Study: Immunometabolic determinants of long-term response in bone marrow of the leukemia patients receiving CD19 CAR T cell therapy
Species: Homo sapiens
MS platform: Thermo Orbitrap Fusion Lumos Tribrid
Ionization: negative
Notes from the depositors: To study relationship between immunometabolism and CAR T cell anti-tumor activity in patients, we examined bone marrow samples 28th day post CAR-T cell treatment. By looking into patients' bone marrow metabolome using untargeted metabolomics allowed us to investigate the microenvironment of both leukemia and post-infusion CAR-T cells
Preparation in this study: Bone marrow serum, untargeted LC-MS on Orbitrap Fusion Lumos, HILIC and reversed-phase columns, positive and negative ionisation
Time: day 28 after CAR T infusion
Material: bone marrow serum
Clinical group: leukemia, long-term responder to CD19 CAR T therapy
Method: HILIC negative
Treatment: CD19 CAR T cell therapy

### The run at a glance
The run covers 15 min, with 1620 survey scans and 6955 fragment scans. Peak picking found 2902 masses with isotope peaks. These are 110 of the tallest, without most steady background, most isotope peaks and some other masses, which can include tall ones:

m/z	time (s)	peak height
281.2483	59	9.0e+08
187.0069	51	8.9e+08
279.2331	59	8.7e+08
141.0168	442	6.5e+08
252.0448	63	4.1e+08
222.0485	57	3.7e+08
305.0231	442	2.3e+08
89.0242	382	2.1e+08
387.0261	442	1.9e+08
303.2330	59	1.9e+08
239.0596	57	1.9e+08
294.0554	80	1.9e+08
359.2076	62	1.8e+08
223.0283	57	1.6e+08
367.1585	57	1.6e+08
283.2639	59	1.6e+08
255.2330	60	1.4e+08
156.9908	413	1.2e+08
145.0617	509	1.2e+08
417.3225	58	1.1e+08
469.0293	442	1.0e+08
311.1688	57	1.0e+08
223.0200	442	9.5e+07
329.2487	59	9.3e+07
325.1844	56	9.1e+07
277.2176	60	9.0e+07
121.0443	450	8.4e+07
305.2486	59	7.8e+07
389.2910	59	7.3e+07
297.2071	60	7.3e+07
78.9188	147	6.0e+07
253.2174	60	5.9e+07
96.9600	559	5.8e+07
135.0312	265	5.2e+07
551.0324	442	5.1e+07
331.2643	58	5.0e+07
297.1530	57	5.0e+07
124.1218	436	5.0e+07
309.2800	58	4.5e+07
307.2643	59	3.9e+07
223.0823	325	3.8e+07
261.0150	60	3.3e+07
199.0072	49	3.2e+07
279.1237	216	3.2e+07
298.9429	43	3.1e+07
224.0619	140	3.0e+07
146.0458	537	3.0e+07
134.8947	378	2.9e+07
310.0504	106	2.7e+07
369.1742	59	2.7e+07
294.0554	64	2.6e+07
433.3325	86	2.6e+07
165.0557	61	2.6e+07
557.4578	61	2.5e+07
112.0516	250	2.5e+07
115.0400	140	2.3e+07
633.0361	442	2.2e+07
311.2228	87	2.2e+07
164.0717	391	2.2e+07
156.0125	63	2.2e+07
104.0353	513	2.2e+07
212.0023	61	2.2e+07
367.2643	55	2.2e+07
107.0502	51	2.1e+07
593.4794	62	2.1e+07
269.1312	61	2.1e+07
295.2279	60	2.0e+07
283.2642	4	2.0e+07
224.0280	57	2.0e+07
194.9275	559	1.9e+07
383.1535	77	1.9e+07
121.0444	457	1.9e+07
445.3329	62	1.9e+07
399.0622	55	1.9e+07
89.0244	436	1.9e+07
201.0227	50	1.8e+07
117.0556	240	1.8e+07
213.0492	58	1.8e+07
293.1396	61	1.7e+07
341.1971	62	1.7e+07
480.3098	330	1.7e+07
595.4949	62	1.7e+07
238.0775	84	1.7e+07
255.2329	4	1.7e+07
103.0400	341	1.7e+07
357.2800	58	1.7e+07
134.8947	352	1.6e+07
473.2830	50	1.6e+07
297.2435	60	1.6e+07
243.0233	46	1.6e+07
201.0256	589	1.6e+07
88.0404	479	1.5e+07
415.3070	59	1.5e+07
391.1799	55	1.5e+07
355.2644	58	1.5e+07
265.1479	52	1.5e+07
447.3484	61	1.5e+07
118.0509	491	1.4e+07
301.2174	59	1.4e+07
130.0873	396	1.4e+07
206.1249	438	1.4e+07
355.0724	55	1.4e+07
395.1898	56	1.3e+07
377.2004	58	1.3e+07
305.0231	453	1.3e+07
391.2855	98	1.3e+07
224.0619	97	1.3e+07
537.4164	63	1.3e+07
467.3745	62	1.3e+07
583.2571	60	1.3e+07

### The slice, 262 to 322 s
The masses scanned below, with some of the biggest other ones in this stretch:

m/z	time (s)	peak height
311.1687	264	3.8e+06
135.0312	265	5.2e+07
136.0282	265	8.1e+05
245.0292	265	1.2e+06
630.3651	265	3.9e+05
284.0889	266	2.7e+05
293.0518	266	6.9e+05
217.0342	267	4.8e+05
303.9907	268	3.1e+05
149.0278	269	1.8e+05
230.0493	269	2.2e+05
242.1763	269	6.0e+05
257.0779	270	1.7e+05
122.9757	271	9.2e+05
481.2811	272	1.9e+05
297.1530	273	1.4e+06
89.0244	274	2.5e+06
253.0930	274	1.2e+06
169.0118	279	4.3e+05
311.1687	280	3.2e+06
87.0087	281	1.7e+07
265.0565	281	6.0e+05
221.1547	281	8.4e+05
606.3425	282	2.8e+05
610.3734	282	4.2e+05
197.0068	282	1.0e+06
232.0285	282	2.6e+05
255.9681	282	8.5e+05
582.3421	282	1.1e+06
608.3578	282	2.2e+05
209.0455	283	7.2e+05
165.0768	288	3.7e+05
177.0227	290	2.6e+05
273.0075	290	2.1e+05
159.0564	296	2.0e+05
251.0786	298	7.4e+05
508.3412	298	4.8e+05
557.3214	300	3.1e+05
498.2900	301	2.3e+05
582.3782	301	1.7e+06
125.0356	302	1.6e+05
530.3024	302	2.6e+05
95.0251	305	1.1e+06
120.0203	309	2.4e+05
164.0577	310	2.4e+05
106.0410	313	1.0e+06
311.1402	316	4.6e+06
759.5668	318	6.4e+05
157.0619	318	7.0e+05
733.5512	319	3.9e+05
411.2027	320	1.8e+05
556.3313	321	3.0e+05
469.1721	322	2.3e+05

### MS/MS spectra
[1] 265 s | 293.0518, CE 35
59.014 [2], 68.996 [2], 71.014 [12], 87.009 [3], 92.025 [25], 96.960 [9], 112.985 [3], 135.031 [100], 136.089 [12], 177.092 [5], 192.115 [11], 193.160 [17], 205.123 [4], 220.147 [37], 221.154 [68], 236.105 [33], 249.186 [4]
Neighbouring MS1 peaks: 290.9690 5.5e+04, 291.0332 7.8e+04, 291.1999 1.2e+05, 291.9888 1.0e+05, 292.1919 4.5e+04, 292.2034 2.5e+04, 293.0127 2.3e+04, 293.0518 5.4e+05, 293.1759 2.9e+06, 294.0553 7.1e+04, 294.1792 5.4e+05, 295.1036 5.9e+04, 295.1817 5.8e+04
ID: Small ions: 135.031 C5H3N4O-, 92.025 C4H2N3-, 71.014 C3H3O2-. The spectrum may be mixed.

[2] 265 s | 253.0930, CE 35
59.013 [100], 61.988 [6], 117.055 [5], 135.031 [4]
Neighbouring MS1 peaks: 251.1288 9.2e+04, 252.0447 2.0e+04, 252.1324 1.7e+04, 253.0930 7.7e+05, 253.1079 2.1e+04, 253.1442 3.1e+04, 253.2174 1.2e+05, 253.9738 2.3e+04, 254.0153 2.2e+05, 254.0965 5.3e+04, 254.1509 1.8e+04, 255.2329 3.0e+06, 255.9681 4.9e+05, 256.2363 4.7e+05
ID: Composition C9H17O8-; not identified further.
Annotated peaks:
- 117.055: C5H9O3- (C4H8O5 lost)
- 59.013: C2H3O2- (C7H14O6 lost)

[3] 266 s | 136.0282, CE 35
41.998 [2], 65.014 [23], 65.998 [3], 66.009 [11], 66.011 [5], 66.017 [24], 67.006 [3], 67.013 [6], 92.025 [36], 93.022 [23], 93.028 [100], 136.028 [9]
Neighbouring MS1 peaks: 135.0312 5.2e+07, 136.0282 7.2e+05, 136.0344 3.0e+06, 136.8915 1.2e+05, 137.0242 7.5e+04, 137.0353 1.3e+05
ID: Not annotated. The spectrum may be mixed.

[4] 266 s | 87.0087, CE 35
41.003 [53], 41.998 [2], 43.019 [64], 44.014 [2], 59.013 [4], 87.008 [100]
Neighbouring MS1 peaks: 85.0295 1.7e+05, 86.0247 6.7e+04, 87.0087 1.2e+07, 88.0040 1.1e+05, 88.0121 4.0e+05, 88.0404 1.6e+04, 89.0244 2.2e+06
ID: Composition C3H3O3-; not identified further. Possibly formed in the source.
Annotated peaks:
- 87.008: C3H3O3- (precursor)
- 59.013: C2H3O2- (CO lost)
- 43.019: C2H3O- (CO2 lost)
- 41.003: C2HO- (CH2O2 lost)

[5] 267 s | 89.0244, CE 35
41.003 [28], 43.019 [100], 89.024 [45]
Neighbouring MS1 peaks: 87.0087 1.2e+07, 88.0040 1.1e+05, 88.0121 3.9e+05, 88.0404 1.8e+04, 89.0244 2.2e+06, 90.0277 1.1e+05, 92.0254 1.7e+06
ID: Composition C3H5O3-; not identified further.
Annotated peaks:
- 89.024: C3H5O3- (precursor)
- 43.019: C2H3O- (CH2O2 lost)
- 41.003: C2HO- (CH4O2 lost)

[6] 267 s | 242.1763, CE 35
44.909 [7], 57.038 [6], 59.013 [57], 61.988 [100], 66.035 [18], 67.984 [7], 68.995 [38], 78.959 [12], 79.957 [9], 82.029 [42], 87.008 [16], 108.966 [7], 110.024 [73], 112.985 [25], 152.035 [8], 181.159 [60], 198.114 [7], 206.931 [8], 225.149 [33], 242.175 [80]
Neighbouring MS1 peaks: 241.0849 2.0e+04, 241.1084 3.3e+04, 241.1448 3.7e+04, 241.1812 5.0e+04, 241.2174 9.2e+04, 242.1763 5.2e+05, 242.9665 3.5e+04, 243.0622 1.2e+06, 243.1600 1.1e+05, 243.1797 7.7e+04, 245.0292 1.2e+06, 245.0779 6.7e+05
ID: Composition C13H24NO3-; not identified further.
Annotated peaks:
- 242.175: C13H24NO3- (precursor)
- 225.149: C13H21O3- (NH3 lost)
- 181.159: C12H21O- (CH3NO2 lost)
- 110.024: C5H4NO2-
- 87.008: C3H3O3- (C10H21N lost)
- 82.029: C4H4NO- (C9H20O2 lost)
- 66.035: C4H4N- (C9H20O3 lost)
- 59.013: C2H3O2- (C11H21NO lost)

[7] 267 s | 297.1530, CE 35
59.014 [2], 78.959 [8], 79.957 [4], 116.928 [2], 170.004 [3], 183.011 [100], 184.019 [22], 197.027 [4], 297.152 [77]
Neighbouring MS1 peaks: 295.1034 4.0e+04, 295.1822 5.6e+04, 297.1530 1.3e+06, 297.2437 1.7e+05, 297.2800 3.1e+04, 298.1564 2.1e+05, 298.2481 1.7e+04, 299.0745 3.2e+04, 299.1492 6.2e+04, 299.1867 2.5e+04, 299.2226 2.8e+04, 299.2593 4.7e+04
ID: Ion C16H25O3S-, likely [M-H]- of C16H26O3S; structure open. Class: Benzene and substituted derivatives.
Candidates for C16H26O3S [M-H]-, with the chance of each:
- 0.12 4-decan-3-ylbenzenesulfonic acid, CCCCCCCC(CC)c1ccc(S(=O)(=O)O)cc1
- 0.07 4-decan-2-ylbenzenesulfonic acid, CCCCCCCCC(C)c1ccc(S(=O)(=O)O)cc1
- 0.05 4-decylbenzenesulfonic acid, CCCCCCCCCCc1ccc(S(=O)(=O)O)cc1
- 0.04 4-decan-5-ylbenzenesulfonic acid, CCCCCC(CCCC)c1ccc(S(=O)(=O)O)cc1
- 0.04 C10-LAS, CCCCCCC(CCC)c1ccc(S(=O)(=O)O)cc1
- 0.68 something else
Annotated peaks:
- 297.152: C16H25O3S- (precursor)
- 184.019: C8H8O3S-•
- 183.011: C8H7O3S- (C8H18 lost)

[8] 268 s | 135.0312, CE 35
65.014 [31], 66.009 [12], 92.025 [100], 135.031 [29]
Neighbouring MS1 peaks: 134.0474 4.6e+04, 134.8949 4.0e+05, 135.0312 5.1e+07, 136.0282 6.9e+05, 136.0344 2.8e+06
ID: Composition C5H3N4O-; not identified further. Class: Imidazopyrimidines.
Annotated peaks:
- 135.031: C5H3N4O- (precursor)
- 92.025: C4H2N3- (HNCO lost)
- 65.014: C3HN2- (C2H2N2O lost)

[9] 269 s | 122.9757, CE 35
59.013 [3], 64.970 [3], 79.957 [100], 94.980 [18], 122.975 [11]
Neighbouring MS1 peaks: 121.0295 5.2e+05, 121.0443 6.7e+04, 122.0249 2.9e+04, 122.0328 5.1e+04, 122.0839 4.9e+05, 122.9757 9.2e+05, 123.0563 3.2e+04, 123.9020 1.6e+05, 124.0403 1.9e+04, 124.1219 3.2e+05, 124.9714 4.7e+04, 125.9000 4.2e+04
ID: Ion C2H3O4S-, likely [M-H]- of C2H4O4S; structure open. Class: Organic sulfonic acids and derivatives.
Candidates for C2H4O4S [M-H]-, with the chance of each:
- 0.48 Sulfoacetaldehyde, O=CCS(=O)(=O)O
- 0.04 oxirane-2-sulfonic acid, O=S(=O)(O)C1CO1
- 0.48 something else
Annotated peaks:
- 122.975: C2H3O4S- (precursor)
- 94.980: CH3O3S- (CO lost)

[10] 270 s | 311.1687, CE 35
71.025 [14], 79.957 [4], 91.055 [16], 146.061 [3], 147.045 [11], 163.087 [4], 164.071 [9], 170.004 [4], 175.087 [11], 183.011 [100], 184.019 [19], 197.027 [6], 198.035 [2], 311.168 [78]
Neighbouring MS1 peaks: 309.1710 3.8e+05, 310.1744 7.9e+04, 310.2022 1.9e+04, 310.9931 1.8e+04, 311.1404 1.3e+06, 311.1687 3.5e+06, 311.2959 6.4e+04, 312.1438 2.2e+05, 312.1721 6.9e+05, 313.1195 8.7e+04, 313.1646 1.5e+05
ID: Ion C17H27O3S-, likely [M-H]- of C17H28O3S; structure open. Class: Benzene and substituted derivatives.
Candidates for C17H28O3S [M-H]-, with the chance of each:
- 0.04 4-undecan-6-ylbenzenesulfonic acid, CCCCCC(CCCCC)c1ccc(S(=O)(=O)O)cc1
- 0.04 4-undecan-2-ylbenzenesulfonic acid, CCCCCCCCCC(C)c1ccc(S(=O)(=O)O)cc1
- 0.03 4-undecan-3-ylbenzenesulfonic acid, CCCCCCCCC(CC)c1ccc(S(=O)(=O)O)cc1
- 0.03 C11-LAS, CCCCCCC(CCCC)c1ccc(S(=O)(=O)O)cc1
- 0.86 something else
Annotated peaks:
- 311.168: C17H27O3S- (precursor)
- 197.027: C9H9O3S- (C8H18 lost)
- 184.019: C8H8O3S-•
- 183.011: C8H7O3S- (C9H20 lost)
- 147.045: C9H7O2-
- 91.055: C7H7-

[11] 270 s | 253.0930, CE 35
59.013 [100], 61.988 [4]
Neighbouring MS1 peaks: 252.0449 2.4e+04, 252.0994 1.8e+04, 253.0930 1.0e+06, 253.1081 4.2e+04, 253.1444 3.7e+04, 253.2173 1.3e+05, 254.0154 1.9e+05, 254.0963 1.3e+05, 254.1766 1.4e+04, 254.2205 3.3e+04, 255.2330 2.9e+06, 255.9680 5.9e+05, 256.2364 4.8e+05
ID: Best ion formula, uncertain: C9H17O8-.
Annotated peaks:
- 59.013: C2H3O2- (C7H14O6 lost)

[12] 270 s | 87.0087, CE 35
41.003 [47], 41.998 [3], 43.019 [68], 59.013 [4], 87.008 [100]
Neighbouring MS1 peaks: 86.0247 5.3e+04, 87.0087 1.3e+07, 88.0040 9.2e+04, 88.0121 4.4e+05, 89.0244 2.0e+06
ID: Composition C3H3O3-; not identified further.
Annotated peaks:
- 87.008: C3H3O3- (precursor)
- 59.013: C2H3O2- (CO lost)
- 43.019: C2H3O- (CO2 lost)
- 41.003: C2HO- (CH2O2 lost)

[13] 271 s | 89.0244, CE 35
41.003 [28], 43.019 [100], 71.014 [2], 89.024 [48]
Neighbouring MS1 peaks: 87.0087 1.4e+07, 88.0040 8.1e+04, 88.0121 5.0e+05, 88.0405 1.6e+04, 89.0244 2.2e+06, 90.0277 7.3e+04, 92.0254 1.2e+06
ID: Composition C3H5O3-; not identified further.
Annotated peaks:
- 89.024: C3H5O3- (precursor)
- 43.019: C2H3O- (CH2O2 lost)
- 41.003: C2HO- (CH4O2 lost)

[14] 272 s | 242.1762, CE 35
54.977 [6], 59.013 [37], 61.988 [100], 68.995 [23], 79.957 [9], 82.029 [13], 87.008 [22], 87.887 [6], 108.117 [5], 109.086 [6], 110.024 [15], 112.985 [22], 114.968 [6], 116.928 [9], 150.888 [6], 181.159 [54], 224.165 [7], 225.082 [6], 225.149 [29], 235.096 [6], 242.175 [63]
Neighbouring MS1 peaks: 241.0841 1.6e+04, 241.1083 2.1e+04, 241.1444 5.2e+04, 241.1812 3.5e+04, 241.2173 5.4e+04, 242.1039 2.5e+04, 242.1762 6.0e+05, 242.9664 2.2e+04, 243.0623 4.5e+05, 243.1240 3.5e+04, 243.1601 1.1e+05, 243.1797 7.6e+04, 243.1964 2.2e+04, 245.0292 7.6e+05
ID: Composition C13H24NO3-; not identified further.
Annotated peaks:
- 242.175: C13H24NO3- (precursor)
- 225.149: C13H21O3- (NH3 lost)
- 224.165: C13H22NO2- (H2O lost)
- 181.159: C12H21O- (CH3NO2 lost)
- 110.024: C5H4NO2-
- 87.008: C3H3O3- (C10H21N lost)
- 82.029: C4H4NO- (C9H20O2 lost)
- 59.013: C2H3O2- (C11H21NO lost)

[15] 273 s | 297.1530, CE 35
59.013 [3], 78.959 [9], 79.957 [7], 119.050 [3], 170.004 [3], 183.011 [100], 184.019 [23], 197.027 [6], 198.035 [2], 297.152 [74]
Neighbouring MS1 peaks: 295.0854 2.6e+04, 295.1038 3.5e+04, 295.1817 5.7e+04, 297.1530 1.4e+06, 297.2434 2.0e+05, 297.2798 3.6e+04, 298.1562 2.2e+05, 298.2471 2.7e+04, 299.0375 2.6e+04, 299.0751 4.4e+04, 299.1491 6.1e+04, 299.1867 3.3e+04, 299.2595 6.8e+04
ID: Ion C16H25O3S-, likely [M-H]- of C16H26O3S; structure open. Class: Benzene and substituted derivatives.
Candidates for C16H26O3S [M-H]-, with the chance of each:
- 0.12 4-decan-3-ylbenzenesulfonic acid, CCCCCCCC(CC)c1ccc(S(=O)(=O)O)cc1
- 0.07 4-decan-2-ylbenzenesulfonic acid, CCCCCCCCC(C)c1ccc(S(=O)(=O)O)cc1
- 0.05 4-decylbenzenesulfonic acid, CCCCCCCCCCc1ccc(S(=O)(=O)O)cc1
- 0.04 4-decan-5-ylbenzenesulfonic acid, CCCCCC(CCCC)c1ccc(S(=O)(=O)O)cc1
- 0.04 C10-LAS, CCCCCCC(CCC)c1ccc(S(=O)(=O)O)cc1
- 0.68 something else
Annotated peaks:
- 297.152: C16H25O3S- (precursor)
- 197.027: C9H9O3S- (C7H16 lost)
- 184.019: C8H8O3S-•
- 183.011: C8H7O3S- (C8H18 lost)

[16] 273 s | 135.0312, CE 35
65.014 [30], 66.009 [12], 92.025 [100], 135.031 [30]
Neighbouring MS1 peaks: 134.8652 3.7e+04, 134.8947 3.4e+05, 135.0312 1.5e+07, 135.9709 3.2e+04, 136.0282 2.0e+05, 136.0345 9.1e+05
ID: Composition C5H3N4O-; not identified further. Class: Imidazopyrimidines.
Annotated peaks:
- 135.031: C5H3N4O- (precursor)
- 92.025: C4H2N3- (HNCO lost)
- 65.014: C3HN2- (C2H2N2O lost)

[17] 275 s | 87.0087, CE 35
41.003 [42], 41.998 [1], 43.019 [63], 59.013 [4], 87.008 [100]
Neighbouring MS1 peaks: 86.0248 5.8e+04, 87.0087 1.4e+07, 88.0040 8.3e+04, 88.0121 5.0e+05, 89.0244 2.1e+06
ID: Composition C3H3O3-; not identified further.
Annotated peaks:
- 87.008: C3H3O3- (precursor)
- 59.013: C2H3O2- (CO lost)
- 43.019: C2H3O- (CO2 lost)
- 41.003: C2HO- (CH2O2 lost)

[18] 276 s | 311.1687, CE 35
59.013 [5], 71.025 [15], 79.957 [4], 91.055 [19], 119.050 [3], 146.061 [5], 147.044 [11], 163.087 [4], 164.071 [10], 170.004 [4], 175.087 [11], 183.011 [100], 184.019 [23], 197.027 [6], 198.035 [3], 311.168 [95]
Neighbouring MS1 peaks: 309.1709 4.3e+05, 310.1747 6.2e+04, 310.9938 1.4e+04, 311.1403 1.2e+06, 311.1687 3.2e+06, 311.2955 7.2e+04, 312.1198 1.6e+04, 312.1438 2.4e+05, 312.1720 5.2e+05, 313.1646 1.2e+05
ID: Ion C17H27O3S-, likely [M-H]- of C17H28O3S; structure open. Class: Benzene and substituted derivatives.
Candidates for C17H28O3S [M-H]-, with the chance of each:
- 0.04 4-undecan-6-ylbenzenesulfonic acid, CCCCCC(CCCCC)c1ccc(S(=O)(=O)O)cc1
- 0.04 4-undecan-2-ylbenzenesulfonic acid, CCCCCCCCCC(C)c1ccc(S(=O)(=O)O)cc1
- 0.03 4-undecan-3-ylbenzenesulfonic acid, CCCCCCCCC(CC)c1ccc(S(=O)(=O)O)cc1
- 0.03 C11-LAS, CCCCCCC(CCCC)c1ccc(S(=O)(=O)O)cc1
- 0.86 something else
Annotated peaks:
- 311.168: C17H27O3S- (precursor)
- 197.027: C9H9O3S- (C8H18 lost)
- 184.019: C8H8O3S-•
- 183.011: C8H7O3S- (C9H20 lost)
- 147.044: C9H7O2-
- 91.055: C7H7-
- 59.013: C2H3O2-

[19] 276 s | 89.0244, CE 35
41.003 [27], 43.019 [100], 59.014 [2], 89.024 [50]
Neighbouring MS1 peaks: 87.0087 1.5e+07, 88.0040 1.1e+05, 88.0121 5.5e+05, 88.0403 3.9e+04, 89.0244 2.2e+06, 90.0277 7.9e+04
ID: Composition C3H5O3-; not identified further. Possibly formed in the source.
Annotated peaks:
- 89.024: C3H5O3- (precursor)
- 43.019: C2H3O- (CH2O2 lost)
- 41.003: C2HO- (CH4O2 lost)

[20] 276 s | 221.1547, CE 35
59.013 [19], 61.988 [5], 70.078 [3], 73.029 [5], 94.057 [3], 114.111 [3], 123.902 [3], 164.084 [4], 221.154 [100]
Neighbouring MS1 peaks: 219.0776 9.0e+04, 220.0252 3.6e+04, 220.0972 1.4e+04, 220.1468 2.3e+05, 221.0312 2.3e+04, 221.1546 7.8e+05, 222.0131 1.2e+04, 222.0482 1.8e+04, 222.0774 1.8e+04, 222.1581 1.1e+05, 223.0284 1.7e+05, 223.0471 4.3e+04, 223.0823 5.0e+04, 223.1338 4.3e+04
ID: Composition C14H21O2-; not identified further. Class: Benzene and substituted derivatives.
Annotated peaks:
- 221.154: C14H21O2- (precursor)
- 164.084: C10H12O2-•
- 73.029: C3H5O2- (C11H16 lost)
- 59.013: C2H3O2- (C12H18 lost)

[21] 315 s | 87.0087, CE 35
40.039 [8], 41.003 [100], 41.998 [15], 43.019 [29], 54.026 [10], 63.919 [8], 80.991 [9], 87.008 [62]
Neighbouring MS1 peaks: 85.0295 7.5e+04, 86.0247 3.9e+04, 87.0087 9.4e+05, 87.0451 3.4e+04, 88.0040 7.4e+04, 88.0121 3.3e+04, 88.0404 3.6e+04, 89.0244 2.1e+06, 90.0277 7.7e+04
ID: Composition C3H3O3-; not identified further. This scan alone may not settle the call.
Annotated peaks:
- 87.008: C3H3O3- (precursor)
- 43.019: C2H3O- (CO2 lost)
- 41.003: C2HO- (CH2O2 lost)

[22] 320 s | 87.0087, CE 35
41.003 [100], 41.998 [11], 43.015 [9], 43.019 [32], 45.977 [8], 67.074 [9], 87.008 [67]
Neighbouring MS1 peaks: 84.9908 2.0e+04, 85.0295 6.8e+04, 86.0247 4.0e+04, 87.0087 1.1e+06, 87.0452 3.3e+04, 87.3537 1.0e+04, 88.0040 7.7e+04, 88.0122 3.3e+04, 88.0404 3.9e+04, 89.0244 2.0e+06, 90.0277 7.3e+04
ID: Composition C3H3O3-; not identified further.
Annotated peaks:
- 87.008: C3H3O3- (precursor)
- 43.019: C2H3O- (CO2 lost)
- 41.003: C2HO- (CH2O2 lost)

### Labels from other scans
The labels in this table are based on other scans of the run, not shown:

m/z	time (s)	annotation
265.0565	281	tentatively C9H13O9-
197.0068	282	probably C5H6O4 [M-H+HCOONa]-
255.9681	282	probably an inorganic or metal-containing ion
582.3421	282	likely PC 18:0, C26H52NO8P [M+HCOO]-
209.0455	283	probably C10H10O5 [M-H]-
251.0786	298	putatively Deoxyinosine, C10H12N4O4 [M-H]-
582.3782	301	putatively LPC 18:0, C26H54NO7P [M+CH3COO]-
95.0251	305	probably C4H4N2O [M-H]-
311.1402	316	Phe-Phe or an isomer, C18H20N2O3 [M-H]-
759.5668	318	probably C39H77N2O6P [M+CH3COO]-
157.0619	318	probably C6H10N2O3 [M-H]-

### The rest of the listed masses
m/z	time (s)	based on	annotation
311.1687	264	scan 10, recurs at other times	probably C17H28O3S [M-H]- (perhaps background, or a peak's tail)
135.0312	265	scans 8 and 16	C5H3N4O-, which with 217.0342 and 293.0518 fits [M-H]- of C5H4N4O
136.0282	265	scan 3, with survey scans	probably an isotope peak of 135.0312
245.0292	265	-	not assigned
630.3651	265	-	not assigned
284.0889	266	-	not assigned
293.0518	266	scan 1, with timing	probably [2M+Na-2H]- of the molecule that gives 135.0312 (C5H4N4O)
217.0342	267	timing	probably [M-H+CH3COONa]- of the molecule that gives 135.0312 (C5H4N4O)
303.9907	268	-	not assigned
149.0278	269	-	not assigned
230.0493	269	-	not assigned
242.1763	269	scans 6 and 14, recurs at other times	C13H24NO3- (perhaps background, or a peak's tail)
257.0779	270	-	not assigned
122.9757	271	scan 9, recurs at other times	probably C2H4O4S [M-H]- (perhaps background, or a peak's tail)
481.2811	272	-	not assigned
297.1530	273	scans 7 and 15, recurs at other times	probably C16H26O3S [M-H]- (perhaps background, or a peak's tail)
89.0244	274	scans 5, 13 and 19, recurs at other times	C3H5O3- (perhaps background, or a peak's tail)
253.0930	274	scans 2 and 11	C9H17O8-
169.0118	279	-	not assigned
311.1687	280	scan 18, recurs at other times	probably C17H28O3S [M-H]- (perhaps background, or a peak's tail)
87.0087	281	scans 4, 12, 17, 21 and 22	C3H3O3-
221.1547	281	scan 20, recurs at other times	C14H21O2- (perhaps background, or a peak's tail)
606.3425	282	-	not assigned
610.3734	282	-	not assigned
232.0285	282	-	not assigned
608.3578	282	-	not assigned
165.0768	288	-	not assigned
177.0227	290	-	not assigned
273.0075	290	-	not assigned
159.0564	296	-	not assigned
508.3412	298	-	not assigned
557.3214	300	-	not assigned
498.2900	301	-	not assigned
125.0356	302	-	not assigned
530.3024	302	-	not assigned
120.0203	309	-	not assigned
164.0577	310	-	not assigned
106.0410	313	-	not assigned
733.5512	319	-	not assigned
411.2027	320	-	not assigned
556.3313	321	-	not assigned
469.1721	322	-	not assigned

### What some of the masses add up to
- At 265 s, 3 masses probably come from one molecule, C5H4N4O: 135.0312 [M-H]-, 217.0342 [M-H+CH3COONa]- and 293.0518 [2M+Na-2H]-.